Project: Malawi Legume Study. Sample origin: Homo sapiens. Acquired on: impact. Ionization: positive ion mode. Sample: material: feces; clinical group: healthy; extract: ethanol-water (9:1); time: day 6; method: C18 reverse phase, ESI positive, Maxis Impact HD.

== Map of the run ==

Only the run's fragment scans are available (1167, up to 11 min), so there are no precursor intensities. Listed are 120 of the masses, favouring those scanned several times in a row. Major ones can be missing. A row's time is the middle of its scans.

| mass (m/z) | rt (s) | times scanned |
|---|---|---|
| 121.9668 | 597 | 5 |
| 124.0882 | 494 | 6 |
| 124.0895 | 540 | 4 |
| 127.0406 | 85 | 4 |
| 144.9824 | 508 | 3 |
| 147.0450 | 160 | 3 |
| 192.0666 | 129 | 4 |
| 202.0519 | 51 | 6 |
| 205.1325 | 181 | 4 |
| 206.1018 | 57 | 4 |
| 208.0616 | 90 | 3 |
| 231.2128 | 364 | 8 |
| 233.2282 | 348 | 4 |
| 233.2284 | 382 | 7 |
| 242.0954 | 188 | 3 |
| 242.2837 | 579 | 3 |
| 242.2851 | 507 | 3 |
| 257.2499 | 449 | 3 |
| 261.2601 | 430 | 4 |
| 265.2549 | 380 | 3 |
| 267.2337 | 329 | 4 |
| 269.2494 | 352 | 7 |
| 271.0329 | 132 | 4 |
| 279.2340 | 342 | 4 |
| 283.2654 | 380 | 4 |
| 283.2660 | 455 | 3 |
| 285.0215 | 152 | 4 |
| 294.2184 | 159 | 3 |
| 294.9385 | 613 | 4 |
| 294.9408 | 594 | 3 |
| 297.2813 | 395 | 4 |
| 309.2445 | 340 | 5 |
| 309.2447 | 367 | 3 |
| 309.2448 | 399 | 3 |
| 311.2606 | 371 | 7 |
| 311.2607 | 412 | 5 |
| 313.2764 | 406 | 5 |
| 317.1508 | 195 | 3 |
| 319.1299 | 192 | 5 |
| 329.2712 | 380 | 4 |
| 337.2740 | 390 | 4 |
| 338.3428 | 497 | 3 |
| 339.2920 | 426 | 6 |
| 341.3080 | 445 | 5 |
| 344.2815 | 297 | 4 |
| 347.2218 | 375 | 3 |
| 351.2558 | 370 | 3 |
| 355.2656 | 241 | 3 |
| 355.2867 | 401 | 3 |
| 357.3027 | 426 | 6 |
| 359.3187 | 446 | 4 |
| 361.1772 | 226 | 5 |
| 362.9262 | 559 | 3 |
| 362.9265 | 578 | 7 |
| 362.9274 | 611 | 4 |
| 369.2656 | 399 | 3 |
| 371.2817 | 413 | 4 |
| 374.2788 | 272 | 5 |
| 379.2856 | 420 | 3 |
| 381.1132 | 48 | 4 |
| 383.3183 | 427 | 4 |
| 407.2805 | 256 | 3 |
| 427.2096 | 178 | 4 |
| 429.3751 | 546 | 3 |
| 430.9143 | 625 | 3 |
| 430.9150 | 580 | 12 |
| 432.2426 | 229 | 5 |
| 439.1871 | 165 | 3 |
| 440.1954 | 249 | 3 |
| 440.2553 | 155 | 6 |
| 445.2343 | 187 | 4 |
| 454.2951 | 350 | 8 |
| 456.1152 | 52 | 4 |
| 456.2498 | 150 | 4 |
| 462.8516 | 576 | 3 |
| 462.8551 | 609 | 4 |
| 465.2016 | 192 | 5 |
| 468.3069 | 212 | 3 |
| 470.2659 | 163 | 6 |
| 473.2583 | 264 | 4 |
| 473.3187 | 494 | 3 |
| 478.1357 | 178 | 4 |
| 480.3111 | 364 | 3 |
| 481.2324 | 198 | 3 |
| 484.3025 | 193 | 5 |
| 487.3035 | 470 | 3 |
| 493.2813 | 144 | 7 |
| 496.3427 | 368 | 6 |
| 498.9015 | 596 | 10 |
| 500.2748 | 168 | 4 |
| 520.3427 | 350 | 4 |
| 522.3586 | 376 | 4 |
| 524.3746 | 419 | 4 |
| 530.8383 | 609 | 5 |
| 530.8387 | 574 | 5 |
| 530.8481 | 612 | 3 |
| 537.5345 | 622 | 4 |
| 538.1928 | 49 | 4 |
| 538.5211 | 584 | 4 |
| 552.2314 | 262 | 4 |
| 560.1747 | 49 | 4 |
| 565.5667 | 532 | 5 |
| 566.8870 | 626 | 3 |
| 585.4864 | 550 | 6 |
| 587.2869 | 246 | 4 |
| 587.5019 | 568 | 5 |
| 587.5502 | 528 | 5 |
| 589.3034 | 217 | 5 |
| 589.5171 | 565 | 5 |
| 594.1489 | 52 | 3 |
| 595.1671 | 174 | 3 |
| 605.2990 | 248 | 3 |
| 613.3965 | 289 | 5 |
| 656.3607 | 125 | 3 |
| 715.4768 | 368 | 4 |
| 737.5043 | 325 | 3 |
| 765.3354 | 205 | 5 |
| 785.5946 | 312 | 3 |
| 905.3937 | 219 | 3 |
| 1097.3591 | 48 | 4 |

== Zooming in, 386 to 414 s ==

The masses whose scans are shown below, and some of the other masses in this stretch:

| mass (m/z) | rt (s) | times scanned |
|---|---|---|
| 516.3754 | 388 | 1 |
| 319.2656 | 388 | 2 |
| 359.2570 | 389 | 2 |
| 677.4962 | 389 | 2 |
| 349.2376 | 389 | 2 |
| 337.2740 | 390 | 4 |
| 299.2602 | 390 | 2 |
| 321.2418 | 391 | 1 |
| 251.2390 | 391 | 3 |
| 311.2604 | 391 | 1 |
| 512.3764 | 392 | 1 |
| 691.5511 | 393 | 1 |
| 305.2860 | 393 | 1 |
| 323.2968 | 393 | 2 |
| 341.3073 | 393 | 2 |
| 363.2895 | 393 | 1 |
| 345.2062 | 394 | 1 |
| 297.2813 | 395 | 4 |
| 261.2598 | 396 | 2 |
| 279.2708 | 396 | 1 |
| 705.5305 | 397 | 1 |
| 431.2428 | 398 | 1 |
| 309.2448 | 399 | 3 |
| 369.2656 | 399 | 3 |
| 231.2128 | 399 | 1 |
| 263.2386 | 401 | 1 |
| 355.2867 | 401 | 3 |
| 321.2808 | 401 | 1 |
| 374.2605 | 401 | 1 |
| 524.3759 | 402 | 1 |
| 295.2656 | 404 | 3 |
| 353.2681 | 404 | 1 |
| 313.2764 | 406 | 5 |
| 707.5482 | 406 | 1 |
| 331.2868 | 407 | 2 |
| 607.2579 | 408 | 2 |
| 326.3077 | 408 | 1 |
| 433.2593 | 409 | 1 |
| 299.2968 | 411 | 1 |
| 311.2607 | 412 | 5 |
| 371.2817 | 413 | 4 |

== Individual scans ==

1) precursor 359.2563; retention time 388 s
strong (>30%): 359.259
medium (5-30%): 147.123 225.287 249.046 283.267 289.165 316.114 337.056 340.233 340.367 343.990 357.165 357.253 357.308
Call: Best ion formula, uncertain: C21H36NaO3+. Another ion of the same compound would help confirm this.

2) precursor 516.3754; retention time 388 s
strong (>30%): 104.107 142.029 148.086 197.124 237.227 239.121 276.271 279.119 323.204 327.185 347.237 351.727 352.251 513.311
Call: Low-mass fragments fit 104.107 C5H14NO+. Often a marker: 104.107 (choline); isomers are possible. No formula scored well. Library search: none.

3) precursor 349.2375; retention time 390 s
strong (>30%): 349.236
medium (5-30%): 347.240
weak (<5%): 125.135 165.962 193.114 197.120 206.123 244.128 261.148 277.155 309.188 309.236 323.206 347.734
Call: No formula scored well. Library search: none.

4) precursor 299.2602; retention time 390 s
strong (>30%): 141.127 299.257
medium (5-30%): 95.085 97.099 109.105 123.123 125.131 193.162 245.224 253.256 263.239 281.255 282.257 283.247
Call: Mass differences fit 2 H2O to 263.239, CH2O2 to 253.256. No formula scored well. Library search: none.

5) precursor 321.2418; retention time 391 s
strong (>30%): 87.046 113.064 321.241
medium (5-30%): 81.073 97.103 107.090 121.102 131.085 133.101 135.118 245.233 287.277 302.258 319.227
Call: Best ion formula, uncertain: C18H34NaO3+. This scan alone may not settle the call.

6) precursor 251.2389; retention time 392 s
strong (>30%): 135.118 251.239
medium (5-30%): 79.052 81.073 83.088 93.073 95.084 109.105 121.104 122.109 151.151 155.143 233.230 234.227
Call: Best ion formula, uncertain: C17H31O+. Another ion of the same compound would help confirm this.

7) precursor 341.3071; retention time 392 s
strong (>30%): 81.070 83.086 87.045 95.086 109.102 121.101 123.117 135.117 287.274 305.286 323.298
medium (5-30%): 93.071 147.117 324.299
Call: C21H41O3+; most likely C21H40O3 as [M+H]+. No structure assigned.
Structure candidates for C21H40O3 [M+H]+, most likely first:
0.27 henicosa-12,15-diene-1,2,4-triol, CCCCCC=CCC=CCCCCCCCC(O)CC(O)CO
0.05 henicosa-12,15-diene-1,2,3-triol, CCCCCC=CCC=CCCCCCCCCC(O)C(O)CO
0.68 none of these
Fragment ions:
81.070: C6H9+
83.086: C6H11+
87.045: C4H7O2+
93.071: C7H9+
95.086: C7H11+
109.102: C8H13+
121.101: C9H13+
123.117: C9H15+
135.117: C10H15+
147.117: C11H15+
287.274: C21H35+ loss of 3 H2O
305.286: C21H37O+ loss of 2 H2O
323.298: C21H39O2+ loss of H2O

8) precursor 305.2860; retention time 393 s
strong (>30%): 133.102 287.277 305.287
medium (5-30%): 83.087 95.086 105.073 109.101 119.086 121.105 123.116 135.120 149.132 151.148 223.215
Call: Elutes with scan 7, and the two masses fit one molecule, C21H40O3, as [M+H]+ there and [M+H-2H2O]+ here. So this ion is probably C21H37O+.

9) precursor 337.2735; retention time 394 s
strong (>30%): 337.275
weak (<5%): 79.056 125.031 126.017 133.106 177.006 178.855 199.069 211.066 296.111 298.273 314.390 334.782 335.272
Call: Best ion formula, uncertain: C21H37O3+. This scan alone may not settle the call.

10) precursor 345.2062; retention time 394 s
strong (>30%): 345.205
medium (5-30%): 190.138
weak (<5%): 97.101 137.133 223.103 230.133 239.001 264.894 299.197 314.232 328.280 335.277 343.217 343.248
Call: Best ion formula, uncertain: C19H30NaO4+. Another ion of the same compound would help confirm this.

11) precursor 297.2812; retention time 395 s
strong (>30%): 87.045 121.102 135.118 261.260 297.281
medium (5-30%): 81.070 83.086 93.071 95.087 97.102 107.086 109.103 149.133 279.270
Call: Ion formula C19H37O2+; adduct and structure open.
Fragment ions:
81.070: C6H9+
83.086: C6H11+
87.045: C4H7O2+
93.071: C7H9+
95.087: C7H11+
97.102: C7H13+
107.086: C8H11+
109.103: C8H13+
121.102: C9H13+
135.118: C10H15+
149.133: C11H17+
261.260: C19H33+ loss of 2 H2O
279.270: C19H35O+ loss of H2O
297.281: C19H37O2+ (precursor)

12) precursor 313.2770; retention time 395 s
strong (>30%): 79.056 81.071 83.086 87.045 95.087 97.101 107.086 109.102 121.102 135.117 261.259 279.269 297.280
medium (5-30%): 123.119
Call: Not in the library, but it fragments like Lactobacillic acid (CCCCCCC1CC1CCCCCCCCCC(=O)O) offset by +15.9949 = +O. (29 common, 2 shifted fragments) Likely C19H36O3, observed as [M+H]+. The formula is firmer than the structure.
Fragment ions:
79.056: C6H7+
81.071: C6H9+
83.086: C6H11+
95.087: C7H11+
97.101: C7H13+
107.086: C8H11+
109.102: C8H13+
121.102: C9H13+
123.119: C9H15+
135.117: C10H15+

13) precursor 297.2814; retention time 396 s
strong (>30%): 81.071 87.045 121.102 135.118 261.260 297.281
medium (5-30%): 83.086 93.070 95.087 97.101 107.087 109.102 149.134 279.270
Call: Ion formula C19H37O2+; adduct and structure open.
Fragment ions:
81.071: C6H9+
83.086: C6H11+
87.045: C4H7O2+
93.070: C7H9+
95.087: C7H11+
97.101: C7H13+
107.087: C8H11+
109.102: C8H13+
121.102: C9H13+
135.118: C10H15+
149.134: C11H17+
261.260: C19H33+ loss of 2 H2O
279.270: C19H35O+ loss of H2O
297.281: C19H37O2+ (precursor)

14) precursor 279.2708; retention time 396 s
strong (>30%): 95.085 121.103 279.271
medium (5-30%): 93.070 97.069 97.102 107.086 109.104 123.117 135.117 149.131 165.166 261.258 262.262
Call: Ion formula C19H35O+; adduct and structure open. This scan alone may not settle the call.
Fragment ions:
93.070: C7H9+
95.085: C7H11+
97.102: C7H13+
107.086: C8H11+
123.117: C9H15+
135.117: C10H15+
261.258: C19H33+ loss of H2O
279.271: C19H35O+ (precursor)

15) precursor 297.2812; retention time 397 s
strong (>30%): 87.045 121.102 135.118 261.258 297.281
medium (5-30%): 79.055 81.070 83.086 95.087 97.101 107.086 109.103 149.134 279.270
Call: Ion formula C19H37O2+; adduct and structure open.
Fragment ions:
79.055: C6H7+
81.070: C6H9+
83.086: C6H11+
87.045: C4H7O2+
95.087: C7H11+
97.101: C7H13+
107.086: C8H11+
109.103: C8H13+
121.102: C9H13+
135.118: C10H15+
149.134: C11H17+
261.258: C19H33+ loss of 2 H2O
279.270: C19H35O+ loss of H2O
297.281: C19H37O2+ (precursor)

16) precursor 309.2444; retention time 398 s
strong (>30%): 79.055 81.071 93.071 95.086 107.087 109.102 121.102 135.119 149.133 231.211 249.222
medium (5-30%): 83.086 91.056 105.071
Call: Ion formula C19H33O3+; adduct and structure open.
Fragment ions:
79.055: C6H7+
81.071: C6H9+
83.086: C6H11+
93.071: C7H9+
95.086: C7H11+
105.071: C8H9+
107.087: C8H11+
109.102: C8H13+
121.102: C9H13+
135.119: C10H15+
149.133: C11H17+
231.211: C17H27+ loss of C2H6O3
249.222: C17H29O+ loss of C2H4O2

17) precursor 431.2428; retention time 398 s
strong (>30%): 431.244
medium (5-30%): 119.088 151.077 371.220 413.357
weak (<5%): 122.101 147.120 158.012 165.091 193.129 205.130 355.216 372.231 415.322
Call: Best ion formula, uncertain: C23H36NaO6+. This scan alone may not settle the call.

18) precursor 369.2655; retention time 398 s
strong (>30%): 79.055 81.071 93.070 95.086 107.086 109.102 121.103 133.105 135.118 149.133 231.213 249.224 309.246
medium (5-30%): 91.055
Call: C21H37O5+; most likely C21H36O5 as [M+H]+. No structure assigned.
Structure candidates for C21H36O5 [M+H]+, most likely first:
0.14 1,4r-diacetoxy-2r-hydroxy-n-heptadec-16-yne, C#CCCCCCCCCCCCC(CC(O)COC(C)=O)OC(C)=O
0.86 none of these
Fragment ions:
79.055: C6H7+
81.071: C6H9+
91.055: C7H7+
93.070: C7H9+
95.086: C7H11+
107.086: C8H11+
109.102: C8H13+
121.103: C9H13+
135.118: C10H15+
149.133: C11H17+
231.213: C17H27+
249.224: C17H29O+
309.246: C19H33O3+ loss of C2H4O2

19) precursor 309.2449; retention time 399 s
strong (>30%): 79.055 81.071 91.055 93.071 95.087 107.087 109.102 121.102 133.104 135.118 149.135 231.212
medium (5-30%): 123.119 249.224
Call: Ion formula C19H33O3+; adduct and structure open.
Fragment ions:
79.055: C6H7+
81.071: C6H9+
91.055: C7H7+
93.071: C7H9+
95.087: C7H11+
107.087: C8H11+
109.102: C8H13+
121.102: C9H13+
123.119: C9H15+
135.118: C10H15+
231.212: C17H27+ loss of C2H6O3
249.224: C17H29O+ loss of C2H4O2

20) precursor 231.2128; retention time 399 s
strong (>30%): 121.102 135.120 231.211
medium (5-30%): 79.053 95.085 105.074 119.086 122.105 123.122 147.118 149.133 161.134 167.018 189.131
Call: Best ion formula, uncertain: C17H27+.

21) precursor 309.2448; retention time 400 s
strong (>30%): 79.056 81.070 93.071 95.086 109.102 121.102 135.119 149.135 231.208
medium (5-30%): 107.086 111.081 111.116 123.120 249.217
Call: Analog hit: Avocadene 1-acetate | C=CCCCCCCCCCCCC(O)CC(O)COC(C)=O | [M+H-H2O]+ | delta -2.0157 | -H2. 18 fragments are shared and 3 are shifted. That gives C19H33O3+. The formula is firmer than the structure.
Fragment ions:
79.056: C6H7+
81.070: C6H9+
93.071: C7H9+
95.086: C7H11+
107.086: C8H11+
109.102: C8H13+
111.081: C7H11O+
121.102: C9H13+
149.135: C11H17+

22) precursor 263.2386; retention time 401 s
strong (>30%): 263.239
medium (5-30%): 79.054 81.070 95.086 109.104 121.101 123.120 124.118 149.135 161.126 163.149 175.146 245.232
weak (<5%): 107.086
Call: Ion formula C18H31O+; adduct and structure open. May be an in-source fragment.
Fragment ions:
79.054: C6H7+
81.070: C6H9+
95.086: C7H11+
107.086: C8H11+
121.101: C9H13+
149.135: C11H17+
163.149: C12H19+
263.239: C18H31O+ (precursor)

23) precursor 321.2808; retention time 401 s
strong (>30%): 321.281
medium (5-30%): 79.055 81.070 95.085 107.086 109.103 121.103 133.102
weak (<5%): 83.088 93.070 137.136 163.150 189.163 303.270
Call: C21H37O2+; most likely C21H36O2 as [M+H]+. No structure assigned.
Fragment ions:
79.055: C6H7+
81.070: C6H9+
93.070: C7H9+
95.085: C7H11+
107.086: C8H11+
109.103: C8H13+
121.103: C9H13+
133.102: C10H13+
163.150: C12H19+
303.270: C21H35O+ loss of H2O
321.281: C21H37O2+ (precursor)

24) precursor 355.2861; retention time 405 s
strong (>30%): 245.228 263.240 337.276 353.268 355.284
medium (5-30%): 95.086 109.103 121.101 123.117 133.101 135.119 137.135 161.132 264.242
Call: C21H39O4+; most likely C21H38O4 as [M+H]+. No structure assigned. Likely class: Fatty Acyls.
Fragment ions:
95.086: C7H11+
123.117: C9H15+
133.101: C10H13+
135.119: C10H15+
137.135: C10H17+
245.228: C18H29+
263.240: C18H31O+ loss of C3H8O3
337.276: C21H37O3+ loss of H2O
355.284: C21H39O4+ (precursor)

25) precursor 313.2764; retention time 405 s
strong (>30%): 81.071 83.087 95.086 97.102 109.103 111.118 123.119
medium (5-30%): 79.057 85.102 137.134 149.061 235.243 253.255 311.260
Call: Best ion formula, uncertain: C19H37O3+. This scan alone may not settle the call.
Fragment ions:
81.071: C6H9+
83.087: C6H11+
85.102: C6H13+
95.086: C7H11+
97.102: C7H13+
109.103: C8H13+
111.118: C8H15+
123.119: C9H15+
137.134: C10H17+
235.243: C17H31+ loss of C2H6O3
253.255: C17H33O+ loss of C2H4O2

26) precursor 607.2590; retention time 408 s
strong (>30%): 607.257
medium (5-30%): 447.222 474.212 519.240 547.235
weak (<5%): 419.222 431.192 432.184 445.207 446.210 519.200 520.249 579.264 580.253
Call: Best ion formula, uncertain: C35H35N4O6+.
Fragment ions:
432.184: C26H26NO5+
445.207: C29H25N4O+
446.210: C26H28N3O4+
474.212: C32H28NO3+
519.200: C35H25N3O2+•
547.235: C33H31N4O4+ loss of C2H4O2
579.264: C34H35N4O5+ loss of CO
580.253: C34H34N3O6+ loss of HCN
607.257: C35H35N4O6+ (precursor)

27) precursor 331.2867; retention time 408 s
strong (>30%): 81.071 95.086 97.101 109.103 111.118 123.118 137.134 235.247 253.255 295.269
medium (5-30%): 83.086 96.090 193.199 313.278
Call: Ion formula C19H39O4+; adduct and structure open.
Structure candidates for C19H38O4 [M+H]+, most likely first:
0.20 2,4-dihydroxyheptadecyl acetate, CCCCCCCCCCCCCC(O)CC(O)COC(C)=O
0.80 none of these
Fragment ions:
81.071: C6H9+
83.086: C6H11+
95.086: C7H11+
97.101: C7H13+
109.103: C8H13+
111.118: C8H15+
123.118: C9H15+
137.134: C10H17+
253.255: C17H33O+ loss of C2H6O3
313.278: C19H37O3+ loss of H2O

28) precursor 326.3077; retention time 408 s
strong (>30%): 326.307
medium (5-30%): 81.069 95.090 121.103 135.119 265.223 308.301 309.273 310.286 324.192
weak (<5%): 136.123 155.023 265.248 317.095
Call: Best ion formula, uncertain: C20H40NO2+.

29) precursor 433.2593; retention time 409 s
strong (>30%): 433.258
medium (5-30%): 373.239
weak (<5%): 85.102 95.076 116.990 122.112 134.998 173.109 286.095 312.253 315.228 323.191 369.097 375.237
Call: Mass differences fit C2H4O2 to 373.239. Low-mass fragments fit 85.102 C6H13+. No formula scored well. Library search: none.

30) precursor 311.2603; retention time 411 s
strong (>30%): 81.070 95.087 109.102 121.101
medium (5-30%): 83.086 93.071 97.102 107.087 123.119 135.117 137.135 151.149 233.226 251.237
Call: Ion formula C19H35O3+; adduct and structure open. Likely class: Fatty Acyls.
Fragment ions:
81.070: C6H9+
83.086: C6H11+
93.071: C7H9+
95.087: C7H11+
97.102: C7H13+
107.087: C8H11+
109.102: C8H13+
121.101: C9H13+
135.117: C10H15+
151.149: C11H19+
233.226: C17H29+ loss of C2H6O3
251.237: C17H31O+ loss of C2H4O2

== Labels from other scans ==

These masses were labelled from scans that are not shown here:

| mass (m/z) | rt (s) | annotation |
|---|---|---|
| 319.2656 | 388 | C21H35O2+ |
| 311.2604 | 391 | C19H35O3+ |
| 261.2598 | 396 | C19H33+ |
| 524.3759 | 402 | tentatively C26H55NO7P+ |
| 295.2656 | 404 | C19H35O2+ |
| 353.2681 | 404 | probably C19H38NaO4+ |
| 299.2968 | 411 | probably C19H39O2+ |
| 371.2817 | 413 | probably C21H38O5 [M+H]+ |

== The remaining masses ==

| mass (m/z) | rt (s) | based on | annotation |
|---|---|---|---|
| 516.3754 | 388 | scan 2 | unassigned |
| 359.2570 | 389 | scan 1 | tentatively C21H36NaO3+ |
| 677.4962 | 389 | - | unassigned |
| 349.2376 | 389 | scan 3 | unassigned |
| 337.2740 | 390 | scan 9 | tentatively C21H37O3+ |
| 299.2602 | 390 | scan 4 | unassigned |
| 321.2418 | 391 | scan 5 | tentatively C18H34NaO3+ |
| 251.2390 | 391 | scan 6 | tentatively C17H31O+ |
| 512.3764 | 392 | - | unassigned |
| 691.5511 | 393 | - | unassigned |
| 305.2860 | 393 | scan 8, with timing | probably [M+H-2H2O]+ of the molecule that gives 341.3073 (C21H40O3) |
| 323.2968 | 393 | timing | probably [M+H-H2O]+ of the molecule that gives 341.3073 (C21H40O3) |
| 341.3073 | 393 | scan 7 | probably C21H40O3 [M+H]+ |
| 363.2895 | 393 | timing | probably [M+Na]+ of the molecule that gives 341.3073 (C21H40O3) |
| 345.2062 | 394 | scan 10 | tentatively C19H30NaO4+ |
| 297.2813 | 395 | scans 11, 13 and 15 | C19H37O2+ |
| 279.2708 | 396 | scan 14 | probably C19H35O+ |
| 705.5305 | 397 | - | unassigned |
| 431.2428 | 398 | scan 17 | tentatively C23H36NaO6+ |
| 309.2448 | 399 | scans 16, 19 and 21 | C19H33O3+ |
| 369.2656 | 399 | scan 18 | probably C21H36O5 [M+H]+ |
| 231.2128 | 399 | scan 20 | tentatively C17H27+ |
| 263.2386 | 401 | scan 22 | C18H31O+ |
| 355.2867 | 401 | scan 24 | probably C21H38O4 [M+H]+ |
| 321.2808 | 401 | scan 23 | probably C21H36O2 [M+H]+ |
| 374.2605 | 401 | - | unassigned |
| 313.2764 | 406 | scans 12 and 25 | probably C19H36O3 [M+H]+ |
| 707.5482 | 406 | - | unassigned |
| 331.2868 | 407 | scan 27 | C19H39O4+ |
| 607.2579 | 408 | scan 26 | tentatively C35H35N4O6+ |
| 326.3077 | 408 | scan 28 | tentatively C20H40NO2+ |
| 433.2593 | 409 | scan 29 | unassigned |
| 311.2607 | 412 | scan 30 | C19H35O3+ |

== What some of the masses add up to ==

- At 393 s, 4 masses probably come from one molecule, C21H40O3: 341.3073 [M+H]+, 363.2895 [M+Na]+, 323.2968 [M+H-H2O]+ and 305.2860 [M+H-2H2O]+.